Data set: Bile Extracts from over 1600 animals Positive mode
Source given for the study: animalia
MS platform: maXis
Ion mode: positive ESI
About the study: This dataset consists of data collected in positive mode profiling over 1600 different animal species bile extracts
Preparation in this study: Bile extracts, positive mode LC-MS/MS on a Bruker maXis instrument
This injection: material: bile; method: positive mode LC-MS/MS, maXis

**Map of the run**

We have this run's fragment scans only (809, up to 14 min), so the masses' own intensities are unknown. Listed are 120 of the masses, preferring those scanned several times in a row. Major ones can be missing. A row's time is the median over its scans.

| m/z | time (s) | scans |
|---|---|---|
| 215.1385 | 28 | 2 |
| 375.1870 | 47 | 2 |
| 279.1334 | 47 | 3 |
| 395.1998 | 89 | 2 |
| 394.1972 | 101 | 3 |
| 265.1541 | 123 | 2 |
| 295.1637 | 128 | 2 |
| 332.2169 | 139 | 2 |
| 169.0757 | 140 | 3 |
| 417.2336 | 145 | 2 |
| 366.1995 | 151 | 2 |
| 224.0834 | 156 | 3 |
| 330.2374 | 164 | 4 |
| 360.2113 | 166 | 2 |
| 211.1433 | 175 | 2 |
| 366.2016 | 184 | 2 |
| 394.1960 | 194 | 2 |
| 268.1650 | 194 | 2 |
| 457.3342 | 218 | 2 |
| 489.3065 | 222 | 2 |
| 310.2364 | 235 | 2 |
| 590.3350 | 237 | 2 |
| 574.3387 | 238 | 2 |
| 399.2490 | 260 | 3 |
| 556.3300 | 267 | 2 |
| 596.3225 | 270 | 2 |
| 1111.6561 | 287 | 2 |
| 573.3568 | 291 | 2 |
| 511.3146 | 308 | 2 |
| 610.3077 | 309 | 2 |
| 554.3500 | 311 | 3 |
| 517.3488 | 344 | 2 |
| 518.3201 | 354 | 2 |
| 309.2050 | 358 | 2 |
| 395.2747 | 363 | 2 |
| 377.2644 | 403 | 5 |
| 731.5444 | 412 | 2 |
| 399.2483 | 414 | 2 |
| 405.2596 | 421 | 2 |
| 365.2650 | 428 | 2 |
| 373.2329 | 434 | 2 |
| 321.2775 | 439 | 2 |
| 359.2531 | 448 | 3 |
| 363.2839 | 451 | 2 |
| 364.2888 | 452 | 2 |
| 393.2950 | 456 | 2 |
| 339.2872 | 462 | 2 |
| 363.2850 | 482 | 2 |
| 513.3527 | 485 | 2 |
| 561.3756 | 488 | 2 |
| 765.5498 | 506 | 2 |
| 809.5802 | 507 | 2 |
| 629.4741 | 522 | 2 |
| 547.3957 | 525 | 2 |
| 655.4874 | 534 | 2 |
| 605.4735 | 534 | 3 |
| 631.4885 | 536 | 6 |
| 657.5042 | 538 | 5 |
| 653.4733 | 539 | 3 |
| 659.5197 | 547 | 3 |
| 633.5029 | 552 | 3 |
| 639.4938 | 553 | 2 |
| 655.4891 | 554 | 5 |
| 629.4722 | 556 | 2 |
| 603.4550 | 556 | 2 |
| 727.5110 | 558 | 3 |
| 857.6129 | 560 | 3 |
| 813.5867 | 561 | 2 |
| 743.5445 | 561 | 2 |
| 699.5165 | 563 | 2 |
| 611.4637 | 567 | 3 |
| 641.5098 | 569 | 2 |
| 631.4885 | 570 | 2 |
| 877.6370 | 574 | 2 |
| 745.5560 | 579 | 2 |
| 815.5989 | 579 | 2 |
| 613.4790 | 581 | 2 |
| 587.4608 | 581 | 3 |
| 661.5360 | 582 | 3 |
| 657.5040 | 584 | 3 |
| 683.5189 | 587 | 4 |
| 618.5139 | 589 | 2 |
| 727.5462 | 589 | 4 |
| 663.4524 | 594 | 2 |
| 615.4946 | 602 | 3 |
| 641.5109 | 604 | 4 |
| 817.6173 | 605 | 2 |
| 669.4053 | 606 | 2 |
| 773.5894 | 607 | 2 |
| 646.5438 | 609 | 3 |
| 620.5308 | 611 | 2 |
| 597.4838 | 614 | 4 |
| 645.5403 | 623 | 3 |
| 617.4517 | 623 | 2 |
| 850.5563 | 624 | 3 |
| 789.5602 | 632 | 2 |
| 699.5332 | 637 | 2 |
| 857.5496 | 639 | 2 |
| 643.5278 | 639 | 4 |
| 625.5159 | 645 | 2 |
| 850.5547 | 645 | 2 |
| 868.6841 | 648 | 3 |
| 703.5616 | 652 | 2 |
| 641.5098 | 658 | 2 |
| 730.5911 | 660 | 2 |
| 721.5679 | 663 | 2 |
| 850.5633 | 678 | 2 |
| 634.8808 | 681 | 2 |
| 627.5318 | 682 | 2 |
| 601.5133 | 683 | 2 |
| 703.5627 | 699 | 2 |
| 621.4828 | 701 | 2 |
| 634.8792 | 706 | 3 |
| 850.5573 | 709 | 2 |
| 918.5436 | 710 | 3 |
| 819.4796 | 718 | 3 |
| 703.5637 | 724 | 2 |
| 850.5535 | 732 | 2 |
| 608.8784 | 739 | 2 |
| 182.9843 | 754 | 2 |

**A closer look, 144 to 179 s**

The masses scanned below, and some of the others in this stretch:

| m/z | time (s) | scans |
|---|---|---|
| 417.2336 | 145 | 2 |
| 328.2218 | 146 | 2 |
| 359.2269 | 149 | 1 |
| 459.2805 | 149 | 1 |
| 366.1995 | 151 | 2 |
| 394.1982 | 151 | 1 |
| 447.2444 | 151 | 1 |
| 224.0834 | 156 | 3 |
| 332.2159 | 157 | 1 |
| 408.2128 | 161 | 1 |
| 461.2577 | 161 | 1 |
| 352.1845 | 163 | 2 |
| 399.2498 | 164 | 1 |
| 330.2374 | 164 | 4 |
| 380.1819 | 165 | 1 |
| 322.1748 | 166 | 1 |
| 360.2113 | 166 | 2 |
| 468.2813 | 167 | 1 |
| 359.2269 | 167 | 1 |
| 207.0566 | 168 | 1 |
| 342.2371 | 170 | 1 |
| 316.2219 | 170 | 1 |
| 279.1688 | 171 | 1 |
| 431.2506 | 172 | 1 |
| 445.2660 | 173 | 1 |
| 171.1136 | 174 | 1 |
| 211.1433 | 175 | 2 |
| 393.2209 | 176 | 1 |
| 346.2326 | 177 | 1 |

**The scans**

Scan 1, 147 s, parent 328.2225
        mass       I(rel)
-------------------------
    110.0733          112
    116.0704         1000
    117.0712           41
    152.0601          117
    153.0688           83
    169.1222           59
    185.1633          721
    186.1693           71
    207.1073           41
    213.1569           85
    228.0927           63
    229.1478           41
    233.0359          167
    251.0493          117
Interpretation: Likely formula C16H29N3O4 ([M+H]+, ion C16H30N3O4+). Estimated probability 0.92. Likely class: Carboxylic acids and derivatives.
Structure candidates for C16H29N3O4 [M+H]+, most likely first: Ile-Val-Pro, CCC(C)C(N)C(=O)NC(C(=O)N1CCCC1C(=O)O)C(C)C (0.22) | Leu-Val-Pro, CC(C)CC(N)C(=O)NC(C(=O)N1CCCC1C(=O)O)C(C)C (0.14) | Val-Leu-Pro, CC(C)CC(NC(=O)C(N)C(C)C)C(=O)N1CCCC1C(=O)O (0.13) | Val-Ile-Pro, CCC(C)C(NC(=O)C(N)C(C)C)C(=O)N1CCCC1C(=O)O (0.12) | not listed (0.39)
Assigned peaks: m/z 116.0704 C5H10NO2+ | m/z 153.0688 C12H9+ | m/z 169.1222 C10H17O2+ | m/z 185.1633 C10H21N2O+

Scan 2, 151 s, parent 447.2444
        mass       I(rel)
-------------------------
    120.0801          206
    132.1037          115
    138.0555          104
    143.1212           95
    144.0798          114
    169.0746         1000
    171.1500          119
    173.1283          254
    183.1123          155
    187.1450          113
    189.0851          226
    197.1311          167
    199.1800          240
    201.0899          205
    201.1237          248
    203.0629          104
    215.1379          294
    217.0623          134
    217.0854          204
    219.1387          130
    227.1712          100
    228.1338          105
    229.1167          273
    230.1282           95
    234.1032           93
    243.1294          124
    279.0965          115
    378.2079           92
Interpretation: By mass alone: 144.0798 C10H10N+, 138.0555 C7H8NO2+, 120.0801 C8H10N+. Commonly read as 120.0801 (phenylalanine immonium), though other structures fit. No formula scored well. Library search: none.

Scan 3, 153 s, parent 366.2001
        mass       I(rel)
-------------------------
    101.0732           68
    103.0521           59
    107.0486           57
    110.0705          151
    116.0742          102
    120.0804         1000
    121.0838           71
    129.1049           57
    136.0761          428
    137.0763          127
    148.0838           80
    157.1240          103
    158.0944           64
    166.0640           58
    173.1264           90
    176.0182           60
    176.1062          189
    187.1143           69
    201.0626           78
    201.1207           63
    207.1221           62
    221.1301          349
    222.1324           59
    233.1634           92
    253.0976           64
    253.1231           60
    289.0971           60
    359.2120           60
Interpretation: Best ion formula, uncertain: C18H28N3O5+. Estimated probability 0.56.
Structure candidates for C18H27N3O5 [M+H]+, most likely first: Thr-Phe-Val, CC(C)C(NC(=O)C(Cc1ccccc1)NC(=O)C(N)C(C)O)C(=O)O (0.21) | CNC(CO)C(=O)NC(Cc1ccccc1)C(=O)NC(C(=O)O)C(C)C (in silico) (0.03) | not listed (0.76)
Assigned peaks: m/z 107.0486 C7H7O+ | m/z 110.0705 C5H8N3+ | m/z 120.0804 C8H10N+ | m/z 136.0761 C8H10NO+ | m/z 166.0640 C12H8N+ | m/z 173.1264 C8H17N2O2+ | m/z 176.1062 C11H14NO+ | m/z 207.1221 C9H19O5+ | m/z 221.1301 C17H17+ | m/z 233.1634 C14H21N2O+ | m/z 253.0976 C15H13N2O2+ | m/z 253.1231 C17H17O2+

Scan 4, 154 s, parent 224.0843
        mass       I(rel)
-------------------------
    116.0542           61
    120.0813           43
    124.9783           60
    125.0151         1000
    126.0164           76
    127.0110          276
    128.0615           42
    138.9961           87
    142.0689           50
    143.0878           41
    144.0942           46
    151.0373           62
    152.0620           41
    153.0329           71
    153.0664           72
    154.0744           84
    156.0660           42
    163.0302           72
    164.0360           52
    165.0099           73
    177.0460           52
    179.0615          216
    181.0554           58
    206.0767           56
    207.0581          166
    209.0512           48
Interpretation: Ion formula C12H15ClNO+; adduct and structure open. Estimated probability 0.92. Likely class: Benzene and substituted derivatives. This scan alone may not settle the call.
Assigned peaks: m/z 120.0813 C8H10N+ | m/z 125.0151 C7H6Cl+ (C5H9NO lost) | m/z 163.0302 C10H8Cl+ (C2H7NO lost) | m/z 165.0099 C9H6ClO+ (C3H9N lost) | m/z 177.0460 C11H10Cl+ (CH5NO lost) | m/z 179.0615 C11H12Cl+ (CH3NO lost)

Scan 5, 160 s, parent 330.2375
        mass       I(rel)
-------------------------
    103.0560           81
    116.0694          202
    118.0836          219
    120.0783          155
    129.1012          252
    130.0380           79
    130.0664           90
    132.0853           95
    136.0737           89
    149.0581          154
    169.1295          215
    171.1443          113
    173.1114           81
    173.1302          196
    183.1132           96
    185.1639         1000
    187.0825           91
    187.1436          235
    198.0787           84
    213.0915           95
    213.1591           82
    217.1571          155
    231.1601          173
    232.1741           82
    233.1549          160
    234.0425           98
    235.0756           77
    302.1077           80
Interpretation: Likely formula C16H31N3O4 ([M+H]+, ion C16H32N3O4+). This scan alone may not settle the call. Estimated probability 0.83.
Structure candidates for C16H31N3O4 [M+H]+, most likely first: Val-Val-Ile, CCC(C)C(NC(=O)C(NC(=O)C(N)C(C)C)C(C)C)C(=O)O (0.29) | COC(=O)C(NC(=O)C(NC(=O)C(N)C(C)C)C(C)C)C(C)C (0.08) | not listed (0.63)
Assigned peaks: m/z 116.0694 C5H10NO2+ | m/z 129.1012 C6H13N2O+ | m/z 183.1132 C9H15N2O2+ | m/z 185.1639 C10H21N2O+ | m/z 187.1436 C9H19N2O2+ | m/z 213.1591 C11H21N2O2+ | m/z 217.1571 C15H21O+

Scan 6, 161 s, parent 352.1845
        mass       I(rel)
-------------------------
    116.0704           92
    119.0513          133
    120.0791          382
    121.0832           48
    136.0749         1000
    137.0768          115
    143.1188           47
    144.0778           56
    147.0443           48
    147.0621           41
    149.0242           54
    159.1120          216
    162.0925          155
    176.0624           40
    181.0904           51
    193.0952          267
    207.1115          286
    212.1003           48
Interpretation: Best ion formula, uncertain: C17H26N3O5+. Estimated probability 0.53.
Structure candidates for C17H25N3O5 [M+H]+, most likely first: Tyr-Ala-Val, CC(NC(=O)C(N)Cc1ccc(O)cc1)C(=O)NC(C(=O)O)C(C)C (0.17) | Ala-Tyr-Val, CC(N)C(=O)NC(Cc1ccc(O)cc1)C(=O)NC(C(=O)O)C(C)C (0.10) | Gly-Tyr-Leu, CC(C)CC(NC(=O)C(Cc1ccc(O)cc1)NC(=O)CN)C(=O)O (0.04) | not listed (0.69)
Assigned peaks: m/z 116.0704 C5H10NO2+ | m/z 120.0791 C8H10N+ | m/z 136.0749 C8H10NO+ | m/z 147.0443 C9H7O2+ | m/z 159.1120 C7H15N2O2+ | m/z 193.0952 C10H13N2O2+ | m/z 207.1115 C11H15N2O2+

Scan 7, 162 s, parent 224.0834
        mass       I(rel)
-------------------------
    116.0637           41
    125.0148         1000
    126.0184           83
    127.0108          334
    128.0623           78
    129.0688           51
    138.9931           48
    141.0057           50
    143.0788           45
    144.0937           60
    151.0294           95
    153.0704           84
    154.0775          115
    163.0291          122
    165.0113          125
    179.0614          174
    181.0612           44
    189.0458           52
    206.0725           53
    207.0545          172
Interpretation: Ion formula C12H15ClNO+; adduct and structure open. Estimated probability 1.00. Likely class: Benzene and substituted derivatives.
Assigned peaks: m/z 125.0148 C7H6Cl+ (C5H9NO lost) | m/z 129.0688 C10H9+ (C2H6ClNO lost) | m/z 138.9931 C7H4ClO+ (C5H11N lost) | m/z 151.0294 C9H8Cl+ (C3H7NO lost) | m/z 163.0291 C10H8Cl+ (C2H7NO lost) | m/z 179.0614 C11H12Cl+ (CH3NO lost) | m/z 189.0458 C12H10Cl+ (H2O + NH3 lost) | m/z 206.0725 C12H13ClN+ (H2O lost)

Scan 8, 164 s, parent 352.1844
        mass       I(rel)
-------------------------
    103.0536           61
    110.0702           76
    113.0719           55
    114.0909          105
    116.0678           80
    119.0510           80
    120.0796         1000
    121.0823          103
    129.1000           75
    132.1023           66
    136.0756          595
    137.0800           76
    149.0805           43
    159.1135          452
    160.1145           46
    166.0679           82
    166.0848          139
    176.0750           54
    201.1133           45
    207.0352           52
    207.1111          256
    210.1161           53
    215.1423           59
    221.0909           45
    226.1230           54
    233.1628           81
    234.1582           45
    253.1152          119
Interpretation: Likely formula C17H25N3O5 ([M+H]+, ion C17H26N3O5+). Estimated probability 0.93.
Assigned peaks: m/z 103.0536 C8H7+ | m/z 110.0702 C5H8N3+ | m/z 114.0909 C6H12NO+ | m/z 120.0796 C8H10N+ | m/z 132.1023 C6H14NO2+ | m/z 136.0756 C8H10NO+ | m/z 149.0805 C6H13O4+ | m/z 159.1135 C7H15N2O2+ | m/z 166.0848 C9H12NO2+ | m/z 207.1111 C11H15N2O2+ | m/z 215.1423 C15H19O+ | m/z 221.0909 C11H13N2O3+ | m/z 226.1230 C15H16NO+ | m/z 233.1628 C14H21N2O+ | m/z 234.1582 C13H20N3O+

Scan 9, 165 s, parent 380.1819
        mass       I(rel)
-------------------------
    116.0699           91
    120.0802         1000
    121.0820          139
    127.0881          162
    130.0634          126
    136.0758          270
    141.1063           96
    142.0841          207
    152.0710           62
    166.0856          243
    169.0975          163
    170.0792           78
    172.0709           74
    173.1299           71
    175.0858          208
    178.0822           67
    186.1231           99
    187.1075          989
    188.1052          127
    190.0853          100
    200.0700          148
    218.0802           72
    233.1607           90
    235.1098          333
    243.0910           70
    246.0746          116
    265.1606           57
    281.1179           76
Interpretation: Likely formula C18H25N3O6 ([M+H]+, ion C18H26N3O6+). Estimated probability 0.80.
Structure candidates for C18H25N3O6 [M+H]+, most likely first: Val-Asp-Phe, CC(C)C(N)C(=O)NC(CC(=O)O)C(=O)NC(Cc1ccccc1)C(=O)O (0.19) | Asp-Val-Phe, CC(C)C(NC(=O)C(N)CC(=O)O)C(=O)NC(Cc1ccccc1)C(=O)O (0.14) | Asp-Phe-Val, CC(C)C(NC(=O)C(Cc1ccccc1)NC(=O)C(N)CC(=O)O)C(=O)O (0.05) | CCCC(N)C(=O)NC(CC(=O)O)C(=O)NC(Cc1ccccc1)C(=O)O (in silico) (0.04) | not listed (0.58)
Assigned peaks: m/z 116.0699 C5H10NO2+ | m/z 120.0802 C8H10N+ | m/z 130.0634 C9H8N+ | m/z 136.0758 C8H10NO+ | m/z 152.0710 C8H10NO2+ | m/z 166.0856 C9H12NO2+ | m/z 169.0975 C8H13N2O2+ | m/z 170.0792 C8H12NO3+ | m/z 172.0709 C6H10N3O3+ | m/z 175.0858 C10H11N2O+ | m/z 178.0822 C5H12N3O4+ | m/z 186.1231 C8H16N3O2+ | m/z 187.1075 C8H15N2O3+ | m/z 188.1052 C12H14NO+ | m/z 190.0853 C11H12NO2+ | m/z 200.0700 C12H10NO2+ | m/z 218.0802 C12H12NO3+ | m/z 235.1098 C17H15O+ | m/z 246.0746 C13H12NO4+

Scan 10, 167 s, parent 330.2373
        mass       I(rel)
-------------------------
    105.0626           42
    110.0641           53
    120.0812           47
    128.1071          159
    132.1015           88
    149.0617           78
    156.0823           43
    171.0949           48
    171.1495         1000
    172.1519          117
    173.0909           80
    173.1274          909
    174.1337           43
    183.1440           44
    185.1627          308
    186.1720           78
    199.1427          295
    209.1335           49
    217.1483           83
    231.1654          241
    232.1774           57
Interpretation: Likely formula C16H31N3O4 ([M+H]+, ion C16H32N3O4+). Estimated probability 0.92.
Structure candidates for C16H31N3O4 [M+H]+, most likely first: Val-Val-Ile, CCC(C)C(NC(=O)C(NC(=O)C(N)C(C)C)C(C)C)C(=O)O (0.35) | COC(=O)C(NC(=O)C(NC(=O)C(N)C(C)C)C(C)C)C(C)C (0.10) | not listed (0.55)
Assigned peaks: m/z 120.0812 C8H10N+ | m/z 128.1071 C7H14NO+ | m/z 132.1015 C6H14NO2+ | m/z 171.1495 C9H19N2O+ | m/z 173.0909 C7H13N2O3+ | m/z 173.1274 C8H17N2O2+ | m/z 185.1627 C10H21N2O+ | m/z 199.1427 C10H19N2O2+

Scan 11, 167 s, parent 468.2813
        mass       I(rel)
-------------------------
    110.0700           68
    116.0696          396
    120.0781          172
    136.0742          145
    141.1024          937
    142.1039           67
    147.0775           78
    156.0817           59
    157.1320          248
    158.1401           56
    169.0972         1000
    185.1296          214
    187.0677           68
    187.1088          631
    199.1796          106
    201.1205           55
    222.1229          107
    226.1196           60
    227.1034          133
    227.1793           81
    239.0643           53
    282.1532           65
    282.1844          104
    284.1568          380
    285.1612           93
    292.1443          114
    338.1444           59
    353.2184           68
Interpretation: By mass alone: 141.1024 C7H13N2O+, 116.0696 C5H10NO2+. No formula scored well. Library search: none.

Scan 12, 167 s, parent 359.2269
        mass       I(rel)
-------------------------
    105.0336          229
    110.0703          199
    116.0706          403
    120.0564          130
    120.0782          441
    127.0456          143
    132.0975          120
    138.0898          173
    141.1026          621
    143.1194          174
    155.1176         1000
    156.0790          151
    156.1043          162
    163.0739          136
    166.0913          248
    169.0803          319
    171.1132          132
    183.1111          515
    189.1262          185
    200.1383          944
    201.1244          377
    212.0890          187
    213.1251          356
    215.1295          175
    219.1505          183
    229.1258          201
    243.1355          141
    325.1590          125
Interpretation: Likely formula C16H30N4O5 ([M+H]+, ion C16H31N4O5+). This scan alone may not settle the call. Estimated probability 0.76.
Assigned peaks: m/z 105.0336 C7H5O+ | m/z 110.0703 C5H8N3+ | m/z 116.0706 C5H10NO2+ | m/z 138.0898 C8H12NO+ | m/z 141.1026 C7H13N2O+ | m/z 155.1176 C8H15N2O+ | m/z 156.0790 C11H10N+ | m/z 163.0739 C10H11O2+ | m/z 169.0803 C4H13N2O5+ | m/z 171.1132 C8H15N2O2+ | m/z 183.1111 C9H15N2O2+ | m/z 189.1262 C13H17O+ | m/z 200.1383 C9H18N3O2+

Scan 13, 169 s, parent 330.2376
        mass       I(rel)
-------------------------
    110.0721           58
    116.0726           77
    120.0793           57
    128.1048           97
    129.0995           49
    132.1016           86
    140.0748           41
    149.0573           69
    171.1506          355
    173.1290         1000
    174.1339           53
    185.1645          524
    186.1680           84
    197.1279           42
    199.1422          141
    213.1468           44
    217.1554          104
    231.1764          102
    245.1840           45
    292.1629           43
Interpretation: Best ion formula, uncertain: C16H32N3O4+. Estimated probability 0.55.
Assigned peaks: m/z 120.0793 C8H10N+ | m/z 132.1016 C6H14NO2+ | m/z 173.1290 C8H17N2O2+ | m/z 185.1645 C10H21N2O+ | m/z 197.1279 C10H17N2O2+ | m/z 199.1422 C10H19N2O2+ | m/z 213.1468 C12H21O3+ | m/z 217.1554 C10H21N2O3+ | m/z 245.1840 C12H25N2O3+ (C4H7NO lost)

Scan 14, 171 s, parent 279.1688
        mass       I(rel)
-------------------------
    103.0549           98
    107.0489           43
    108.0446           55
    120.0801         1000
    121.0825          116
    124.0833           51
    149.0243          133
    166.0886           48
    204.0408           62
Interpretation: Likely formula C15H22N2O3 ([M+H]+, ion C15H23N2O3+). Estimated probability 0.98. Likely class: Carboxylic acids and derivatives.
Structure candidates for C15H22N2O3 [M+H]+, most likely first: 2-(pentylcarbamoylamino)-3-phenylpropanoic acid, CCCCCNC(=O)NC(Cc1ccccc1)C(=O)O (0.07) | 2-(6-aminohexanoylamino)-3-phenylpropanoic acid, NCCCCCC(=O)NC(Cc1ccccc1)C(=O)O (in silico) (0.04) | not listed (0.89)
Assigned peaks: m/z 103.0549 C8H7+ | m/z 107.0489 C7H7O+ | m/z 108.0446 C6H6NO+ | m/z 120.0801 C8H10N+

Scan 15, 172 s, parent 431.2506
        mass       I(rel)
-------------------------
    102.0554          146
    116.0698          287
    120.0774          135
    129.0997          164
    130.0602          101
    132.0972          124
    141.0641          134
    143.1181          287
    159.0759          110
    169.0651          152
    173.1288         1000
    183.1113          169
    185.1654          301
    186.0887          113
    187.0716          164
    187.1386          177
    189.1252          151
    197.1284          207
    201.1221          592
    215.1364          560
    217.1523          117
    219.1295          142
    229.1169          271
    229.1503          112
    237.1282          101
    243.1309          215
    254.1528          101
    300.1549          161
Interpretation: By mass alone: 143.1181 C7H15N2O+, 116.0698 C5H10NO2+, 102.0554 C4H8NO2+. No formula scored well. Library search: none.

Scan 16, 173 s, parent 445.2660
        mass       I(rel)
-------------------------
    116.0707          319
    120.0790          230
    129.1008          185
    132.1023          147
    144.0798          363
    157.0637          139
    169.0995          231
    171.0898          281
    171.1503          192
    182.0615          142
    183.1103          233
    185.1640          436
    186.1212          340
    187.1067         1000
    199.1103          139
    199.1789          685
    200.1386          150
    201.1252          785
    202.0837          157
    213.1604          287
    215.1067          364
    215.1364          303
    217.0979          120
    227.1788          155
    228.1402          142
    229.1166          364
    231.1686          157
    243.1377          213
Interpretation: By mass alone: 144.0798 C10H10N+, 132.1023 C6H14NO2+, 116.0707 C5H10NO2+. No formula scored well. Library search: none.

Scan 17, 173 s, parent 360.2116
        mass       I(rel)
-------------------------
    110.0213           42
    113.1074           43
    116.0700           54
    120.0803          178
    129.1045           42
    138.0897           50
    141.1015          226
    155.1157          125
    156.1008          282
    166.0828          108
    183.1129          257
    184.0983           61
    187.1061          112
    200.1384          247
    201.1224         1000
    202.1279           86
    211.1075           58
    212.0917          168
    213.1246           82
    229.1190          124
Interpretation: Likely formula C16H29N3O6 ([M+H]+, ion C16H30N3O6+). Estimated probability 0.73.
Assigned peaks: m/z 113.1074 C6H13N2+ | m/z 116.0700 C5H10NO2+ | m/z 120.0803 C8H10N+ | m/z 138.0897 C8H12NO+ | m/z 141.1015 C7H13N2O+ | m/z 156.1008 C8H14NO2+ | m/z 183.1129 C9H15N2O2+ | m/z 187.1061 C8H15N2O3+ | m/z 200.1384 C9H18N3O2+ | m/z 201.1224 C9H17N2O3+ | m/z 211.1075 C10H15N2O3+ | m/z 212.0917 C10H14NO4+ | m/z 229.1190 C10H17N2O4+

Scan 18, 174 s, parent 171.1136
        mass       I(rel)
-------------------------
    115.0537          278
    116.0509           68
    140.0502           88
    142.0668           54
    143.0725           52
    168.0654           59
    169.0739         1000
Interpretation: Best ion formula, uncertain: C8H15N2O2+. Some main peaks are unassigned, so the spectrum may be mixed.

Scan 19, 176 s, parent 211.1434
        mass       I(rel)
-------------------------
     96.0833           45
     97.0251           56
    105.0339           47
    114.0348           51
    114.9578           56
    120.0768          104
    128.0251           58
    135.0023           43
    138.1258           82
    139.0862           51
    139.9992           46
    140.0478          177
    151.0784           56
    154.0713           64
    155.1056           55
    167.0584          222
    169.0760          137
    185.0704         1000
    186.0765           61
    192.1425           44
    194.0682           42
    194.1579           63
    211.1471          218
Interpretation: Best ion formula, uncertain: C11H19N2O2+. This scan alone may not settle the call. Some main peaks are unassigned, so the spectrum may be mixed.

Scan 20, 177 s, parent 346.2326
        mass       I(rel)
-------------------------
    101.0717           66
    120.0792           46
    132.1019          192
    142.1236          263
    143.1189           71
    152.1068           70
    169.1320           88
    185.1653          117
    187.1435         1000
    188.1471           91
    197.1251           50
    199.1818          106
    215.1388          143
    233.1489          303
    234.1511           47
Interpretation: Likely formula C16H31N3O5 ([M+H]+, ion C16H32N3O5+). Estimated probability 0.95.
Assigned peaks: m/z 101.0717 C4H9N2O+ | m/z 120.0792 C8H10N+ | m/z 132.1019 C6H14NO2+ | m/z 152.1068 C9H14NO+ | m/z 169.1320 C9H17N2O+ | m/z 185.1653 C10H21N2O+ | m/z 187.1435 C9H19N2O2+ | m/z 215.1388 C10H19N2O3+ | m/z 233.1489 C10H21N2O4+

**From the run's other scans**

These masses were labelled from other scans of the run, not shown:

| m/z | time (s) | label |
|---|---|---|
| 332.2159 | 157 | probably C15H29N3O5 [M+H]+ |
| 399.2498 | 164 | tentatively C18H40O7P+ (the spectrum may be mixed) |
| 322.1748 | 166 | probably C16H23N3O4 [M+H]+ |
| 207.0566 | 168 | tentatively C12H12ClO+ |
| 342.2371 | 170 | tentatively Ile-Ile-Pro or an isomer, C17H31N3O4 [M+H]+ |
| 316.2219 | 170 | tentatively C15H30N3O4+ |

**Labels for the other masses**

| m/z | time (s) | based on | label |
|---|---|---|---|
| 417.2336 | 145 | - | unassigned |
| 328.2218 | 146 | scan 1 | probably C16H29N3O4 [M+H]+ |
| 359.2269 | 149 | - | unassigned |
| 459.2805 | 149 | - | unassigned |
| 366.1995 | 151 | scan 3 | tentatively C18H28N3O5+ |
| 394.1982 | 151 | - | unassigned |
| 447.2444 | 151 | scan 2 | unassigned |
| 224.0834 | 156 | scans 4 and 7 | probably C12H15ClNO+ |
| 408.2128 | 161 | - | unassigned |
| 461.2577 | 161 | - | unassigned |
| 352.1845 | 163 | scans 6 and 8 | probably C17H25N3O5 [M+H]+ |
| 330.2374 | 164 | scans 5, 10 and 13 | probably C16H31N3O4 [M+H]+ |
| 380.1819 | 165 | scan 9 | probably C18H25N3O6 [M+H]+ |
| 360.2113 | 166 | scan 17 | probably C16H29N3O6 [M+H]+ |
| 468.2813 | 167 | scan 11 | unassigned |
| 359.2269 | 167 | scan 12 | probably C16H30N4O5 [M+H]+ |
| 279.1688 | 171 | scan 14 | probably C15H22N2O3 [M+H]+ |
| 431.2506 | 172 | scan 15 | unassigned |
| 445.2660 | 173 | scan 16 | unassigned |
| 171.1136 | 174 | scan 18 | tentatively C8H15N2O2+ (the spectrum may be mixed) |
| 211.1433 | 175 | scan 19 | tentatively C11H19N2O2+ (the spectrum may be mixed) |
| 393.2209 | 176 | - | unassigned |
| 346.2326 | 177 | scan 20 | probably C16H31N3O5 [M+H]+ |